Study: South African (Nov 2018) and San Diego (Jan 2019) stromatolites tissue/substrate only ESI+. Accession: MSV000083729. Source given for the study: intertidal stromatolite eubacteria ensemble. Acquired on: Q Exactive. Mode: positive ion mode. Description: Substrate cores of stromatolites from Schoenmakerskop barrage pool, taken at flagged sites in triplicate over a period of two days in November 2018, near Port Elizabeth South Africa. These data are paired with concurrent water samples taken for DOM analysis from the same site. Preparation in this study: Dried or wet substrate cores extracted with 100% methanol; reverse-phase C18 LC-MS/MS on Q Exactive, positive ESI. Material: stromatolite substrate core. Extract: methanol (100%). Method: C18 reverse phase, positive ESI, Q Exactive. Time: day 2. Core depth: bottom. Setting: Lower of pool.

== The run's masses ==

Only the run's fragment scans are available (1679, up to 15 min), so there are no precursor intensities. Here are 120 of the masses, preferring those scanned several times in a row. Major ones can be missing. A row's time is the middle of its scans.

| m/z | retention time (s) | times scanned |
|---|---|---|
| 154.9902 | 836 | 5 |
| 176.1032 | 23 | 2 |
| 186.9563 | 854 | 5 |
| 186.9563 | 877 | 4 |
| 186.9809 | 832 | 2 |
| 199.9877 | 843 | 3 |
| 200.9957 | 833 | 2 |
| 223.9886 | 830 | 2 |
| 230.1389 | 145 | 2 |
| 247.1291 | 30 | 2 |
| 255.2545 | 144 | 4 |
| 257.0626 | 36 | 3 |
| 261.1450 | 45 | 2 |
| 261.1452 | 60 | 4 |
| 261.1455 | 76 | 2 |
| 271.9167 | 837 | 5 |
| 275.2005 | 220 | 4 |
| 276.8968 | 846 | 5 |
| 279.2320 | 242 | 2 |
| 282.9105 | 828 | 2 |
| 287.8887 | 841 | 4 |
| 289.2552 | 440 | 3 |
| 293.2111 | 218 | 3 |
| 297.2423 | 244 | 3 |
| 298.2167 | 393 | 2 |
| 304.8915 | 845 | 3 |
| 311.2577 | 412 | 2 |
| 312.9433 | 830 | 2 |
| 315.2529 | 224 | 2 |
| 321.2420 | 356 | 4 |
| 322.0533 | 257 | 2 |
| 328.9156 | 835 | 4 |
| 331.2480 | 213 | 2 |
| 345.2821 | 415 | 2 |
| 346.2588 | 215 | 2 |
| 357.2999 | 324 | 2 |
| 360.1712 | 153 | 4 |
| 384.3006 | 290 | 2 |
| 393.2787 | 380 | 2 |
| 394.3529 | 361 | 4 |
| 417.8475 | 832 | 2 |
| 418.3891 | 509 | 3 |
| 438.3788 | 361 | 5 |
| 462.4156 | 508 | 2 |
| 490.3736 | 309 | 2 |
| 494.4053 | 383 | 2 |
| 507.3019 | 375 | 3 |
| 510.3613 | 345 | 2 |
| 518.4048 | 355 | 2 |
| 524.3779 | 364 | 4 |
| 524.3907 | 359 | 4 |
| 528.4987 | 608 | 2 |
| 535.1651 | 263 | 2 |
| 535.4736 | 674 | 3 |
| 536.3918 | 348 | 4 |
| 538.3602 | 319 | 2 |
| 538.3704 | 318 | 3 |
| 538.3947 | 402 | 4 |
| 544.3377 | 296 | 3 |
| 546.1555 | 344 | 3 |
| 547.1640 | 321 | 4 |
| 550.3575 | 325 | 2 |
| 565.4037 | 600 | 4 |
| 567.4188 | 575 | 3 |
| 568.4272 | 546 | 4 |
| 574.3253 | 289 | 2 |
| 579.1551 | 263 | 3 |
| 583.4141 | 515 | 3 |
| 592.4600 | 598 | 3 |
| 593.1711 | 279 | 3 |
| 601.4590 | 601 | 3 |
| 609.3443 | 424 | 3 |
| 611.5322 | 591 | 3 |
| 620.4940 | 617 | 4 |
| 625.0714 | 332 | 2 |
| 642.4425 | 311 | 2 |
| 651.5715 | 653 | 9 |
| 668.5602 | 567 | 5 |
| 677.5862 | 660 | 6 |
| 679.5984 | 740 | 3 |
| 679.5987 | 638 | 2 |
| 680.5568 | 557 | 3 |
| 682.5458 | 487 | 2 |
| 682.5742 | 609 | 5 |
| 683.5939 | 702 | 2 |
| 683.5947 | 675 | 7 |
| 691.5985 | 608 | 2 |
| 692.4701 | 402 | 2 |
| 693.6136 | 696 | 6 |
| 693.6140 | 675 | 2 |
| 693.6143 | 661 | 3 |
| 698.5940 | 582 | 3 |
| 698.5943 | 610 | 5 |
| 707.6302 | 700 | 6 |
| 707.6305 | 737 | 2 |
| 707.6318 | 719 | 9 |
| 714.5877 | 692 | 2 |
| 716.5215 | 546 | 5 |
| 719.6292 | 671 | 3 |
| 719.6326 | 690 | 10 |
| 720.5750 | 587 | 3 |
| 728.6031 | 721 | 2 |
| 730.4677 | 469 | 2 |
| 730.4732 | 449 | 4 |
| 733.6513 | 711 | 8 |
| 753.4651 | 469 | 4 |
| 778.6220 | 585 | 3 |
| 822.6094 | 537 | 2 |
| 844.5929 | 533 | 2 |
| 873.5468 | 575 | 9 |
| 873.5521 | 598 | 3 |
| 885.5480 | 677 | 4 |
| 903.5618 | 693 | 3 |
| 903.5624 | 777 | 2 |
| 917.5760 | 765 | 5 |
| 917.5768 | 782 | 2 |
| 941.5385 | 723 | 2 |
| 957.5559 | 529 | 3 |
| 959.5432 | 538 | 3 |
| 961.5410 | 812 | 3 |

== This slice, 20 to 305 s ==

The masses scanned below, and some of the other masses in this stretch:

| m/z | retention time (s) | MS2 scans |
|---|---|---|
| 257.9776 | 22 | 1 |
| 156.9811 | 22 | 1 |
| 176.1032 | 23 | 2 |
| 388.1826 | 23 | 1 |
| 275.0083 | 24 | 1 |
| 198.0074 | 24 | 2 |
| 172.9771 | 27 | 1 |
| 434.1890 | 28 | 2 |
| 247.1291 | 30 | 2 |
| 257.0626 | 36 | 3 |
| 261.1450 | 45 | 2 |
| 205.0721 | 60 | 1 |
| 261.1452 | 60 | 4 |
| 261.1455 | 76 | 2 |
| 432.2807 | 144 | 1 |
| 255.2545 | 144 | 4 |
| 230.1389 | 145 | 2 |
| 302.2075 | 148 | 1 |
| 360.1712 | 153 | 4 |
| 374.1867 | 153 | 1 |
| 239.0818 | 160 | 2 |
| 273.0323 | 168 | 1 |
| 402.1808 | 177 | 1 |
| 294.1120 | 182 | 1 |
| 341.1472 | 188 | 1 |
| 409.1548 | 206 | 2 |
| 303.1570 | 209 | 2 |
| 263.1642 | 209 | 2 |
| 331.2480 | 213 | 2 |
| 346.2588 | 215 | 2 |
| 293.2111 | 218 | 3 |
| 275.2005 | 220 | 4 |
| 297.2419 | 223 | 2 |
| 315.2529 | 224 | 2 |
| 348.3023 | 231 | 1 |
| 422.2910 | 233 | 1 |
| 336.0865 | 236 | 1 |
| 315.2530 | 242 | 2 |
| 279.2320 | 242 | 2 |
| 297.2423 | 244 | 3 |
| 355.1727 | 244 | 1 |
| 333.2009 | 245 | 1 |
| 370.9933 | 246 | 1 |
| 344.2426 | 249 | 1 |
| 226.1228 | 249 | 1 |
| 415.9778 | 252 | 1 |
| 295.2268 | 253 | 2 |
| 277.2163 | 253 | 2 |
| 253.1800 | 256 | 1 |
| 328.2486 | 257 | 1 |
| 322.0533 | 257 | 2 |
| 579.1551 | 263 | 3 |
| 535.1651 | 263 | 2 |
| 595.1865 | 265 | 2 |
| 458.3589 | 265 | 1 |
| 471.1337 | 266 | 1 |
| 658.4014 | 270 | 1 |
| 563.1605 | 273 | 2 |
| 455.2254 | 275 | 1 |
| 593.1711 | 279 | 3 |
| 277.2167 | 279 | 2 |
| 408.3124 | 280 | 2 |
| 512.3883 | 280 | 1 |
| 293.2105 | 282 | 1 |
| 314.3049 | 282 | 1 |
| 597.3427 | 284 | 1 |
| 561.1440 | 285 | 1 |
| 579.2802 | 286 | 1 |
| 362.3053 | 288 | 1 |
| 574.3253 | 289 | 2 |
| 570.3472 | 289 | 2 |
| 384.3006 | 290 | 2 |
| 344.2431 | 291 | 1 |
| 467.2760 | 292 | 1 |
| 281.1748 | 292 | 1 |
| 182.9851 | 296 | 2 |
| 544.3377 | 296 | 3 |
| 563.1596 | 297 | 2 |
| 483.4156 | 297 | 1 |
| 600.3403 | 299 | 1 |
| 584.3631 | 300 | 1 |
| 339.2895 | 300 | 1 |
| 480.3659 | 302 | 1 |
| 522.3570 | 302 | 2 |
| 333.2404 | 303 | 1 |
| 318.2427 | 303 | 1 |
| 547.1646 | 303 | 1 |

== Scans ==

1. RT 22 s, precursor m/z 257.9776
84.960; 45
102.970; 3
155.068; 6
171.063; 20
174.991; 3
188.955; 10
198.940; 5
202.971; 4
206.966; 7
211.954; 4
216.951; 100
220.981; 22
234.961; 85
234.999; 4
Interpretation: Likely inorganic or metal-containing ion.

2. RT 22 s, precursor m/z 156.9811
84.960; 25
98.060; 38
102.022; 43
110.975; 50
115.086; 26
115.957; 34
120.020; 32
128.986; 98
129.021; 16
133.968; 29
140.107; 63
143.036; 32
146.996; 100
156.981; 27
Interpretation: Losses from the precursor: CO to 128.986, CH2O2 to 110.975. No formula scored well. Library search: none.

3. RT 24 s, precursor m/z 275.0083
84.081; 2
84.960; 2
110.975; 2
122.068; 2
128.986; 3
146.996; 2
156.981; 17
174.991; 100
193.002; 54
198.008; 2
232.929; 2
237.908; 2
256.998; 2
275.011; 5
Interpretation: Likely metal adduct ion.

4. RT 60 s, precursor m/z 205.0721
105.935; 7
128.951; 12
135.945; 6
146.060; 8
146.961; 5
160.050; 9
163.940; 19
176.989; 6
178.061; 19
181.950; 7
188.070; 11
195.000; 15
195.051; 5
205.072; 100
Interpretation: Losses from the precursor: HCN to 178.061, CH3NO to 160.050. No formula scored well. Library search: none.

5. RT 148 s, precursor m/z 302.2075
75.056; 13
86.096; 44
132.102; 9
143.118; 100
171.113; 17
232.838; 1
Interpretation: Likely formula C14H27N3O4 ([M+H]+, ion C14H28N3O4+).
Fragment ions:
- m/z 75.056 C2H7N2O+
- m/z 86.096 C5H12N+
- m/z 132.102 C6H14NO2+
- m/z 143.118 C7H15N2O+
- m/z 171.113 C8H15N2O2+
Candidates for C14H27N3O4 [M+H]+, with the chance of each:
- Gly-Ile-Ile, CCC(C)C(NC(=O)C(NC(=O)CN)C(C)CC)C(=O)O 17%
- Gly-Leu-Ile, CCC(C)C(NC(=O)C(CC(C)C)NC(=O)CN)C(=O)O 5%
- Gly-Ile-Leu, CCC(C)C(NC(=O)CN)C(=O)NC(CC(C)C)C(=O)O 4%
- none of these 74%

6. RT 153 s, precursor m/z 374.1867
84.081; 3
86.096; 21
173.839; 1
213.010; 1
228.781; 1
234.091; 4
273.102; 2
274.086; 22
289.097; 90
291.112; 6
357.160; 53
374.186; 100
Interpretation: Losses from the precursor: NH3 to 357.160. Candidate ion formulas, none certain: C23H24N3O2+ 0.89. If right, neutral C23H23N3O2, [M+H]+. Assuming C23H24N3O2+: assigned ions: 357.160 C23H21N2O2+, 291.112 C18H15N2O2+, 289.097 C18H13N2O2+, 274.086 C18H12NO2+, 234.091 C16H12NO+, 86.096 C5H12N+. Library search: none.

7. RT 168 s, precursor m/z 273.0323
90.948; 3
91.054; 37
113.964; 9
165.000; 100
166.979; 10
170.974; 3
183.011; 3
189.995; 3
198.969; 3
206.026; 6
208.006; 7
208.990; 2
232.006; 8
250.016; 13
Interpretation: Likely iron adduct ion: FeC12H13N2O2+.

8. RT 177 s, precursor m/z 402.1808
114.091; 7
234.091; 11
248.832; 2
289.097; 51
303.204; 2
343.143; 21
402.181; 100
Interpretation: Candidate ion formulas, none certain: C24H24N3O3+ 0.86. If right, neutral C24H23N3O3, [M+H]+. Assuming C24H24N3O3+: fragment formulas: 343.143 C22H19N2O2+, 289.097 C18H13N2O2+, 234.091 C16H12NO+, 114.091 C6H12NO+. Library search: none.

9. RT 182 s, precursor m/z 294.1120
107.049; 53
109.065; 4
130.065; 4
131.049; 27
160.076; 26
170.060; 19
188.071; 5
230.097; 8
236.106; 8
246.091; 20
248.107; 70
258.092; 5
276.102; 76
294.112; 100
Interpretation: Likely formula C18H15NO3 ([M+H]+, ion C18H16NO3+).
Fragment ions:
- m/z 107.049 C7H7O+
- m/z 109.065 C7H9O+
- m/z 130.065 C9H8N+
- m/z 131.049 C9H7O+
- m/z 160.076 C10H10NO+
- m/z 170.060 C11H8NO+
- m/z 188.071 C11H10NO2+
- m/z 230.097 C17H12N+ (CH2O2 + H2O lost)
- m/z 236.106 C16H14NO+ (C2H2O2 lost)
- m/z 246.091 C17H12NO+ (CH4O2 lost)
- m/z 248.107 C17H14NO+ (CH2O2 lost)
- m/z 258.092 C18H12NO+ (2 H2O lost)
- m/z 276.102 C18H14NO2+ (H2O lost)
- m/z 294.112 C18H16NO3+ (precursor)

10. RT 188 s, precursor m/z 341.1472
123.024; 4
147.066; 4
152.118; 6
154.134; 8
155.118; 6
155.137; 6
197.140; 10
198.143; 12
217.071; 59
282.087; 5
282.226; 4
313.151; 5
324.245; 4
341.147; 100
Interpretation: Tentative composition C17H22N2NaO4+.
Fragment ions:
- m/z 147.066 C6H11O4+
- m/z 155.118 C8H15N2O+
- m/z 217.071 C10H12NNaO3+•
- m/z 313.151 C16H22N2NaO3+ (CO lost)
- m/z 341.147 C17H22N2NaO4+ (precursor)

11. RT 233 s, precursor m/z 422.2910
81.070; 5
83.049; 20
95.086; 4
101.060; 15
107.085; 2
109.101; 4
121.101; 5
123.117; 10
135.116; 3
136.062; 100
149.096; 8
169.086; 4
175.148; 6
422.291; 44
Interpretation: By mass alone: 149.096 C10H13O+, 136.062 C5H6N5+, 123.117 C9H15+, 101.060 C5H9O2+, 83.049 C5H7O+, 81.070 C6H9+. Possible markers: 136.062 (protonated adenine). No formula scored well. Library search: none.

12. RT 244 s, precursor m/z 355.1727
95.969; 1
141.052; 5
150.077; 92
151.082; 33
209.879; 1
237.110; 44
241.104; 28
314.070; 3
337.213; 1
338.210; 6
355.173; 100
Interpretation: Ion formula C16H28NaO7+; adduct and structure open. A better scan would help confirm this.

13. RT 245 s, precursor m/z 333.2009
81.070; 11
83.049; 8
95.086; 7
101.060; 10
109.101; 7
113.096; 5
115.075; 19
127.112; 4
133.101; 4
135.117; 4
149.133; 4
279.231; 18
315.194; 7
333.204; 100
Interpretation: By mass alone: 135.117 C10H15+, 133.101 C10H13+, 127.112 C8H15O+, 115.075 C6H11O2+, 113.096 C7H13O+, 109.101 C8H13+, 101.060 C5H9O2+, 95.086 C7H11+, 83.049 C5H7O+, 81.070 C6H9+. No formula scored well. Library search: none.

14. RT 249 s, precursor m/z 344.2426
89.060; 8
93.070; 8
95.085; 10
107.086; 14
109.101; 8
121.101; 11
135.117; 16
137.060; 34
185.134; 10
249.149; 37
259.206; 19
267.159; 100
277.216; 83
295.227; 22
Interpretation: Likely formula C18H30O5 ([M+NH4]+, ion C18H34NO5+).
Fragment ions:
- m/z 93.070 C7H9+
- m/z 95.085 C7H11+
- m/z 107.086 C8H11+
- m/z 109.101 C8H13+
- m/z 121.101 C9H13+
- m/z 135.117 C10H15+
- m/z 137.060 C8H9O2+
- m/z 249.149 C15H21O3+
- m/z 267.159 C15H23O4+

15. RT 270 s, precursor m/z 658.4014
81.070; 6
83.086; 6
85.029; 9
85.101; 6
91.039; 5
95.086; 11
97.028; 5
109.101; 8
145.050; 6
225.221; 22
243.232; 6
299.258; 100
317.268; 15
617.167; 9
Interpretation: Tentative composition C30H60NO14+.
Fragment ions:
- m/z 81.070 C6H9+
- m/z 83.086 C6H11+
- m/z 85.029 C4H5O2+
- m/z 85.101 C6H13+
- m/z 91.039 C3H7O3+
- m/z 95.086 C7H11+
- m/z 97.028 C5H5O2+
- m/z 109.101 C8H13+
- m/z 145.050 C6H9O4+
- m/z 225.221 C15H29O+
- m/z 243.232 C15H31O2+
- m/z 299.258 C18H35O3+
- m/z 317.268 C18H37O4+

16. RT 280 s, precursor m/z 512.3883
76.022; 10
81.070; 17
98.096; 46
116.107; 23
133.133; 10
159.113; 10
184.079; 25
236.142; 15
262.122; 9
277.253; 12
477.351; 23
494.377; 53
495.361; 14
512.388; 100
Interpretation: Losses from the precursor: NH3 to 495.361, H2O to 494.377, H2O + NH3 to 477.351. Candidate ion formulas, none certain: C28H54N3O3S+ 0.84. If right, neutral C28H53N3O3S, [M+H]+. Assuming C28H54N3O3S+: fragments: 495.361 C28H51N2O3S+, 494.377 C28H52N3O2S+, 477.351 C28H49N2O2S+, 277.253 C19H33O+, 184.079 C9H14NOS+, 159.113 C7H15N2O2+, 133.133 C6H17N2O+, 116.107 C6H14NO+, 98.096 C6H12N+, 81.070 C6H9+, 76.022 C2H6NS+. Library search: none.

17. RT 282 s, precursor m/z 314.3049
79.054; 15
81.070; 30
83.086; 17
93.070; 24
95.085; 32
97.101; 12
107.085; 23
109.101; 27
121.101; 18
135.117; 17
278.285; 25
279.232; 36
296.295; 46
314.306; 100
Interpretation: Likely formula C19H39NO2 ([M+H]+, ion C19H40NO2+).
Fragment ions:
- m/z 79.054 C6H7+
- m/z 81.070 C6H9+
- m/z 83.086 C6H11+
- m/z 93.070 C7H9+
- m/z 95.085 C7H11+
- m/z 97.101 C7H13+
- m/z 107.085 C8H11+
- m/z 109.101 C8H13+
- m/z 121.101 C9H13+
- m/z 135.117 C10H15+
- m/z 278.285 C19H36N+ (2 H2O lost)
- m/z 296.295 C19H38NO+ (H2O lost)
- m/z 314.306 C19H40NO2+ (precursor)

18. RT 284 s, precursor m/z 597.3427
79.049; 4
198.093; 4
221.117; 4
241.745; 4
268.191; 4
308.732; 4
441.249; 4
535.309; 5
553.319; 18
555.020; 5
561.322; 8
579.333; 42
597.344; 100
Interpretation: Losses from the precursor: H2O to 579.333, 2 H2O to 561.322. Candidate ion formulas, none certain: C36H45N4O4+ 0.26. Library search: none.

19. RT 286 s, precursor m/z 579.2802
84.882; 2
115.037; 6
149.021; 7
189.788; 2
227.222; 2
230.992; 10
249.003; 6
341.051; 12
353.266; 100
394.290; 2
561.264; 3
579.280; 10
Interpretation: Probably SQMG 16:0, C25H48O11S, as [M+Na]+.
Fragment ions:
- m/z 115.037 C3H8NaO3+
- m/z 341.051 C9H18NaO10S+
- m/z 353.266 C19H38NaO4+
- m/z 579.280 C25H48NaO11S+ (precursor)

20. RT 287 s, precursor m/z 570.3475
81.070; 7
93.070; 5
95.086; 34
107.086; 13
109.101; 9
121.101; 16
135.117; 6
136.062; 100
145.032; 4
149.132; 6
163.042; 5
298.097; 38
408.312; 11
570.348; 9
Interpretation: By mass alone: 149.132 C11H17+, 136.062 C5H6N5+, 135.117 C10H15+, 121.101 C9H13+, 109.101 C8H13+, 107.086 C8H11+, 95.086 C7H11+, 81.070 C6H9+. Possible markers: 136.062 (protonated adenine). No formula scored well. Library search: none.

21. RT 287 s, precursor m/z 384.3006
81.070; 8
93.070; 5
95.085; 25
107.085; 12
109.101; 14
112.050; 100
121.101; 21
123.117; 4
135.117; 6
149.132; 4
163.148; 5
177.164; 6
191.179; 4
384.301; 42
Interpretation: Likely formula C24H37N3O ([M+H]+, ion C24H38N3O+).
Fragment ions:
- m/z 81.070 C6H9+
- m/z 93.070 C7H9+
- m/z 95.085 C7H11+
- m/z 107.085 C8H11+
- m/z 109.101 C8H13+
- m/z 112.050 C4H6N3O+
- m/z 121.101 C9H13+
- m/z 123.117 C9H15+
- m/z 135.117 C10H15+
- m/z 149.132 C11H17+
- m/z 163.148 C12H19+
- m/z 177.164 C13H21+
- m/z 191.179 C14H23+
- m/z 384.301 C24H38N3O+ (precursor)

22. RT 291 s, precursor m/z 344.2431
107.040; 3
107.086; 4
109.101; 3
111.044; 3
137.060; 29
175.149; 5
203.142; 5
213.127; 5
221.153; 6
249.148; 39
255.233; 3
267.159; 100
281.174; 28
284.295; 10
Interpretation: Likely formula C18H30O5 ([M+NH4]+, ion C18H34NO5+).
Fragment ions:
- m/z 107.086 C8H11+
- m/z 137.060 C8H9O2+
- m/z 175.149 C13H19+
- m/z 213.127 C15H17O+
- m/z 249.148 C15H21O3+
- m/z 267.159 C15H23O4+
- m/z 281.174 C16H25O4+

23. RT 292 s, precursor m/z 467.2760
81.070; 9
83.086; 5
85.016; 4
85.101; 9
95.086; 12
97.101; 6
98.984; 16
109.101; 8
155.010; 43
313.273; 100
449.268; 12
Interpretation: Tentative composition C22H44O8P+.
Fragment ions:
- m/z 81.070 C6H9+
- m/z 83.086 C6H11+
- m/z 85.101 C6H13+
- m/z 95.086 C7H11+
- m/z 97.101 C7H13+
- m/z 98.984 H4O4P+
- m/z 109.101 C8H13+
- m/z 155.010 C3H8O5P+
- m/z 313.273 C19H37O3+

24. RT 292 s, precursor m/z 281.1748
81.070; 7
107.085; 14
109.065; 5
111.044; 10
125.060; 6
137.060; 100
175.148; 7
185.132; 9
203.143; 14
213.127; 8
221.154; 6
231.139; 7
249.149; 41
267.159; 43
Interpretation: Likely formula C16H24O4 ([M+H]+, ion C16H25O4+).
Fragment ions:
- m/z 81.070 C6H9+
- m/z 107.085 C8H11+
- m/z 109.065 C7H9O+
- m/z 111.044 C6H7O2+
- m/z 125.060 C7H9O2+
- m/z 137.060 C8H9O2+
- m/z 175.148 C13H19+
- m/z 185.132 C14H17+
- m/z 203.143 C14H19O+ (C2H6O3 lost)
- m/z 213.127 C15H17O+
- m/z 221.154 C14H21O2+ (C2H4O2 lost)
- m/z 231.139 C15H19O2+
- m/z 249.149 C15H21O3+ (CH4O lost)
- m/z 267.159 C15H23O4+ (CH2 lost)

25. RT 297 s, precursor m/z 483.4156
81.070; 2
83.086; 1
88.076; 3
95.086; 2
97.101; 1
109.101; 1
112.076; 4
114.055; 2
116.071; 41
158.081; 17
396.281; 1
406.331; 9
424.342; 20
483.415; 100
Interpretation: Tentative composition C28H55N2O4+. Likely class: Carboxylic acids and derivatives.
Fragment ions:
- m/z 88.076 C4H10NO+
- m/z 95.086 C7H11+
- m/z 112.076 C6H10NO+
- m/z 116.071 C5H10NO2+
- m/z 158.081 C7H12NO3+
- m/z 406.331 C25H44NO3+
- m/z 424.342 C25H46NO4+ (C3H9N lost)
- m/z 483.415 C28H55N2O4+ (precursor)

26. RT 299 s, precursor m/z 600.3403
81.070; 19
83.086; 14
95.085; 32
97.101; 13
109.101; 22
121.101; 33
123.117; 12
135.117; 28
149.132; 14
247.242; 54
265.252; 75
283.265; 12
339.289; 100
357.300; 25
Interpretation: Tentatively the lipid SQMG 18:1 (C27H50O11S, [M+NH4]+).
Fragment ions:
- m/z 81.070 C6H9+
- m/z 83.086 C6H11+
- m/z 95.085 C7H11+
- m/z 97.101 C7H13+
- m/z 109.101 C8H13+
- m/z 121.101 C9H13+
- m/z 123.117 C9H15+
- m/z 135.117 C10H15+
- m/z 149.132 C11H17+
- m/z 247.242 C18H31+
- m/z 265.252 C18H33O+
- m/z 339.289 C21H39O3+
- m/z 357.300 C21H41O4+

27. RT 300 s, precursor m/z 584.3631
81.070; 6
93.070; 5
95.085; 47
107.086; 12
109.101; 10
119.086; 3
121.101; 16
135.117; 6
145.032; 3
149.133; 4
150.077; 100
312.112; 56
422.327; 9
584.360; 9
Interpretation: By mass alone: 150.077 C6H8N5+, 135.117 C10H15+, 121.101 C9H13+, 109.101 C8H13+, 107.086 C8H11+, 95.085 C7H11+, 81.070 C6H9+. No formula scored well. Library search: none.

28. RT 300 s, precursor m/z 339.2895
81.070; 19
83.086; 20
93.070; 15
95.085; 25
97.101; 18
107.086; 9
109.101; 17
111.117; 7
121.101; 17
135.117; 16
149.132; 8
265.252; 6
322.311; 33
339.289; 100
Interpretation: Ion formula C21H39O3+; adduct and structure open. Likely class: Glycerolipids.
Fragment ions:
- m/z 81.070 C6H9+
- m/z 83.086 C6H11+
- m/z 93.070 C7H9+
- m/z 95.085 C7H11+
- m/z 97.101 C7H13+
- m/z 107.086 C8H11+
- m/z 109.101 C8H13+
- m/z 111.117 C8H15+
- m/z 121.101 C9H13+
- m/z 135.117 C10H15+
- m/z 149.132 C11H17+
- m/z 265.252 C18H33O+ (C3H6O2 lost)
- m/z 339.289 C21H39O3+ (precursor)

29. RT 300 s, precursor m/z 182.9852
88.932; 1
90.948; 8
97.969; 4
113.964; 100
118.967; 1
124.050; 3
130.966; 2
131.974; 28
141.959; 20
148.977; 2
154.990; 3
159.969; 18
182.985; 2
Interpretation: Likely inorganic or metal-containing ion.

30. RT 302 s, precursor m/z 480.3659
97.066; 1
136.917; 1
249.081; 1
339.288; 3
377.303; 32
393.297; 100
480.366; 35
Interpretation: Tentative composition C26H51NNaO5+. A better scan would help confirm this.
Fragment ions:
- m/z 377.303 C22H42NaO3+
- m/z 393.297 C22H42NaO4+ (C4H9NO lost)
- m/z 480.366 C26H51NNaO5+ (precursor)

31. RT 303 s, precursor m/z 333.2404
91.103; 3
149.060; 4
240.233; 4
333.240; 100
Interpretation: Tentative composition C19H34NaO3+. Another ion of the same compound would help confirm this.

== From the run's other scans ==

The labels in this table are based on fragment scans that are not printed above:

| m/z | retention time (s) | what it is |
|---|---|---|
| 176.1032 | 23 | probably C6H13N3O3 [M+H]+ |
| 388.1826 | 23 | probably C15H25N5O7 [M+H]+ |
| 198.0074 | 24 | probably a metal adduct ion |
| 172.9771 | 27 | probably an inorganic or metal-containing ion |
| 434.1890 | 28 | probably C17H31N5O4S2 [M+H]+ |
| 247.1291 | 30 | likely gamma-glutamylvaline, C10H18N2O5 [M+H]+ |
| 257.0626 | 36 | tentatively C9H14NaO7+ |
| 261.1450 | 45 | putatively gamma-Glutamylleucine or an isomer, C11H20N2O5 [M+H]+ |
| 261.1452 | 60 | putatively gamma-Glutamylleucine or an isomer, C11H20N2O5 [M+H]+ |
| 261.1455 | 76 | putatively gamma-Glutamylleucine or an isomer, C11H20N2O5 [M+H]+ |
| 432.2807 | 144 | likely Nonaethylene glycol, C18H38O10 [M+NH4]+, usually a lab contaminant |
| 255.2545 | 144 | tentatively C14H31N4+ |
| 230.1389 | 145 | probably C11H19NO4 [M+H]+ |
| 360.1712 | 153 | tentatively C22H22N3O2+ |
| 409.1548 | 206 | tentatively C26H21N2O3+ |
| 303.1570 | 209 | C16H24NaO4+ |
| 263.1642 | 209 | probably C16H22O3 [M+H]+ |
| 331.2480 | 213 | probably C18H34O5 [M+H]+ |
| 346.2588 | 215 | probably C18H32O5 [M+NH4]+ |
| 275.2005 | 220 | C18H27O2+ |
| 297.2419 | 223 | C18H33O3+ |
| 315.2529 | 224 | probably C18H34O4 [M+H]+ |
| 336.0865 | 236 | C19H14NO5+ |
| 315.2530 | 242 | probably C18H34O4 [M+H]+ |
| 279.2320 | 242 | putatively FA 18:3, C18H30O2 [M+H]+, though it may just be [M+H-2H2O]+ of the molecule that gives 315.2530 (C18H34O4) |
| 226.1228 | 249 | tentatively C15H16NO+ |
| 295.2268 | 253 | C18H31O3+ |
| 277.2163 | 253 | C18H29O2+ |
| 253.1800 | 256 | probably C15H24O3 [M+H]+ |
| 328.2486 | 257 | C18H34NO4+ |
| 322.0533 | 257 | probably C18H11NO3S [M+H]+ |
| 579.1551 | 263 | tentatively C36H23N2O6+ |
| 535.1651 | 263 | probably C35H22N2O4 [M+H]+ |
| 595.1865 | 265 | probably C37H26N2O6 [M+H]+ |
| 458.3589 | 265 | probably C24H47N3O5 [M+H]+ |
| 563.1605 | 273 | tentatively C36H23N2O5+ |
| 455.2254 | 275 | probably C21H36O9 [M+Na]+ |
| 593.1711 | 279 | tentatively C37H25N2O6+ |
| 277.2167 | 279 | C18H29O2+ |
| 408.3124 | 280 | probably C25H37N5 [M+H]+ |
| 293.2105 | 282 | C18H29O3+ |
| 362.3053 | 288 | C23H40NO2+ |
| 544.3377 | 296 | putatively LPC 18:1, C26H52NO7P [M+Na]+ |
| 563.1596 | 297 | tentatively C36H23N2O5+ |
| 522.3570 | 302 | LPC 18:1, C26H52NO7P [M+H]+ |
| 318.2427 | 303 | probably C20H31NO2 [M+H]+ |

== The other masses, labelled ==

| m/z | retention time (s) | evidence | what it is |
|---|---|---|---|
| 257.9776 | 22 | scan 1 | probably an inorganic or metal-containing ion |
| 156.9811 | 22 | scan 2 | unlabelled |
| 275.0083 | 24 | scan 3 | probably a metal adduct ion |
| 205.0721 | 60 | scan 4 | unlabelled |
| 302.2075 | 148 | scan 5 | probably C14H27N3O4 [M+H]+ |
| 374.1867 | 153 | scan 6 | unlabelled |
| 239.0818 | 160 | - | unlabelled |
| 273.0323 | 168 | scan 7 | probably an iron adduct ion |
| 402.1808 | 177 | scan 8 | unlabelled |
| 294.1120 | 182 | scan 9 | probably C18H15NO3 [M+H]+ |
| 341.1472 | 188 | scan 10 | tentatively C17H22N2NaO4+ |
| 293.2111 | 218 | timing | probably [M+H-2H2O]+ of the molecule that gives 346.2588 (C18H32O5) |
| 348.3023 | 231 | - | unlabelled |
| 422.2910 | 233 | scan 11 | unlabelled |
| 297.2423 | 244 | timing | probably [M+H-H2O]+ of the molecule that gives 315.2530 (C18H34O4) |
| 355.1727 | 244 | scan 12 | probably C16H28NaO7+ |
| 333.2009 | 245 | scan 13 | unlabelled |
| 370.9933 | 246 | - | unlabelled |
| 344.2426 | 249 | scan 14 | probably C18H30O5 [M+NH4]+ |
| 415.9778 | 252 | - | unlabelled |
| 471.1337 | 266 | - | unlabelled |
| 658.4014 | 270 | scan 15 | tentatively C30H60NO14+ |
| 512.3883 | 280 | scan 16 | unlabelled |
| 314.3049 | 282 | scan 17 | probably C19H39NO2 [M+H]+ |
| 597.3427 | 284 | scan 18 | unlabelled |
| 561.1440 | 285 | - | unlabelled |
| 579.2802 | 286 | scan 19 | likely SQMG 16:0, C25H48O11S [M+Na]+ |
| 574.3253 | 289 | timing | probably [M+NH4]+ of the molecule that gives 579.2802 (likely SQMG 16:0) |
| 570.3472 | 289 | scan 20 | unlabelled |
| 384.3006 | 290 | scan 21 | probably C24H37N3O [M+H]+ |
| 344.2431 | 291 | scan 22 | probably C18H30O5 [M+NH4]+ |
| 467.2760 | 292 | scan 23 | tentatively C22H44O8P+ |
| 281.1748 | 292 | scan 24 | probably C16H24O4 [M+H]+ |
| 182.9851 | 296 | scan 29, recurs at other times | probably an inorganic or metal-containing ion (perhaps background, or a peak's tail) |
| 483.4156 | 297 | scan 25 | tentatively C28H55N2O4+ |
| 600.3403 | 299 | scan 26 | tentatively SQMG 18:1, C27H50O11S [M+NH4]+ |
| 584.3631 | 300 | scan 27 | unlabelled |
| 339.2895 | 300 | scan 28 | C21H39O3+ |
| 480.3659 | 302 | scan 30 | tentatively C26H51NNaO5+ |
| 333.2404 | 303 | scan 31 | tentatively C19H34NaO3+ |
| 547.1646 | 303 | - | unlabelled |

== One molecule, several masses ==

- At 215 s, 2 masses probably come from one molecule, C18H32O5: 346.2588 [M+NH4]+ and 293.2111 [M+H-2H2O]+.
- At 242 s, 2 masses probably come from one molecule, C18H34O4: 315.2530 [M+H]+ and 297.2423 [M+H-H2O]+.
- At 286 s, 2 masses probably come from one molecule, likely SQMG 16:0 (C25H48O11S): 579.2802 [M+Na]+ and 574.3253 [M+NH4]+.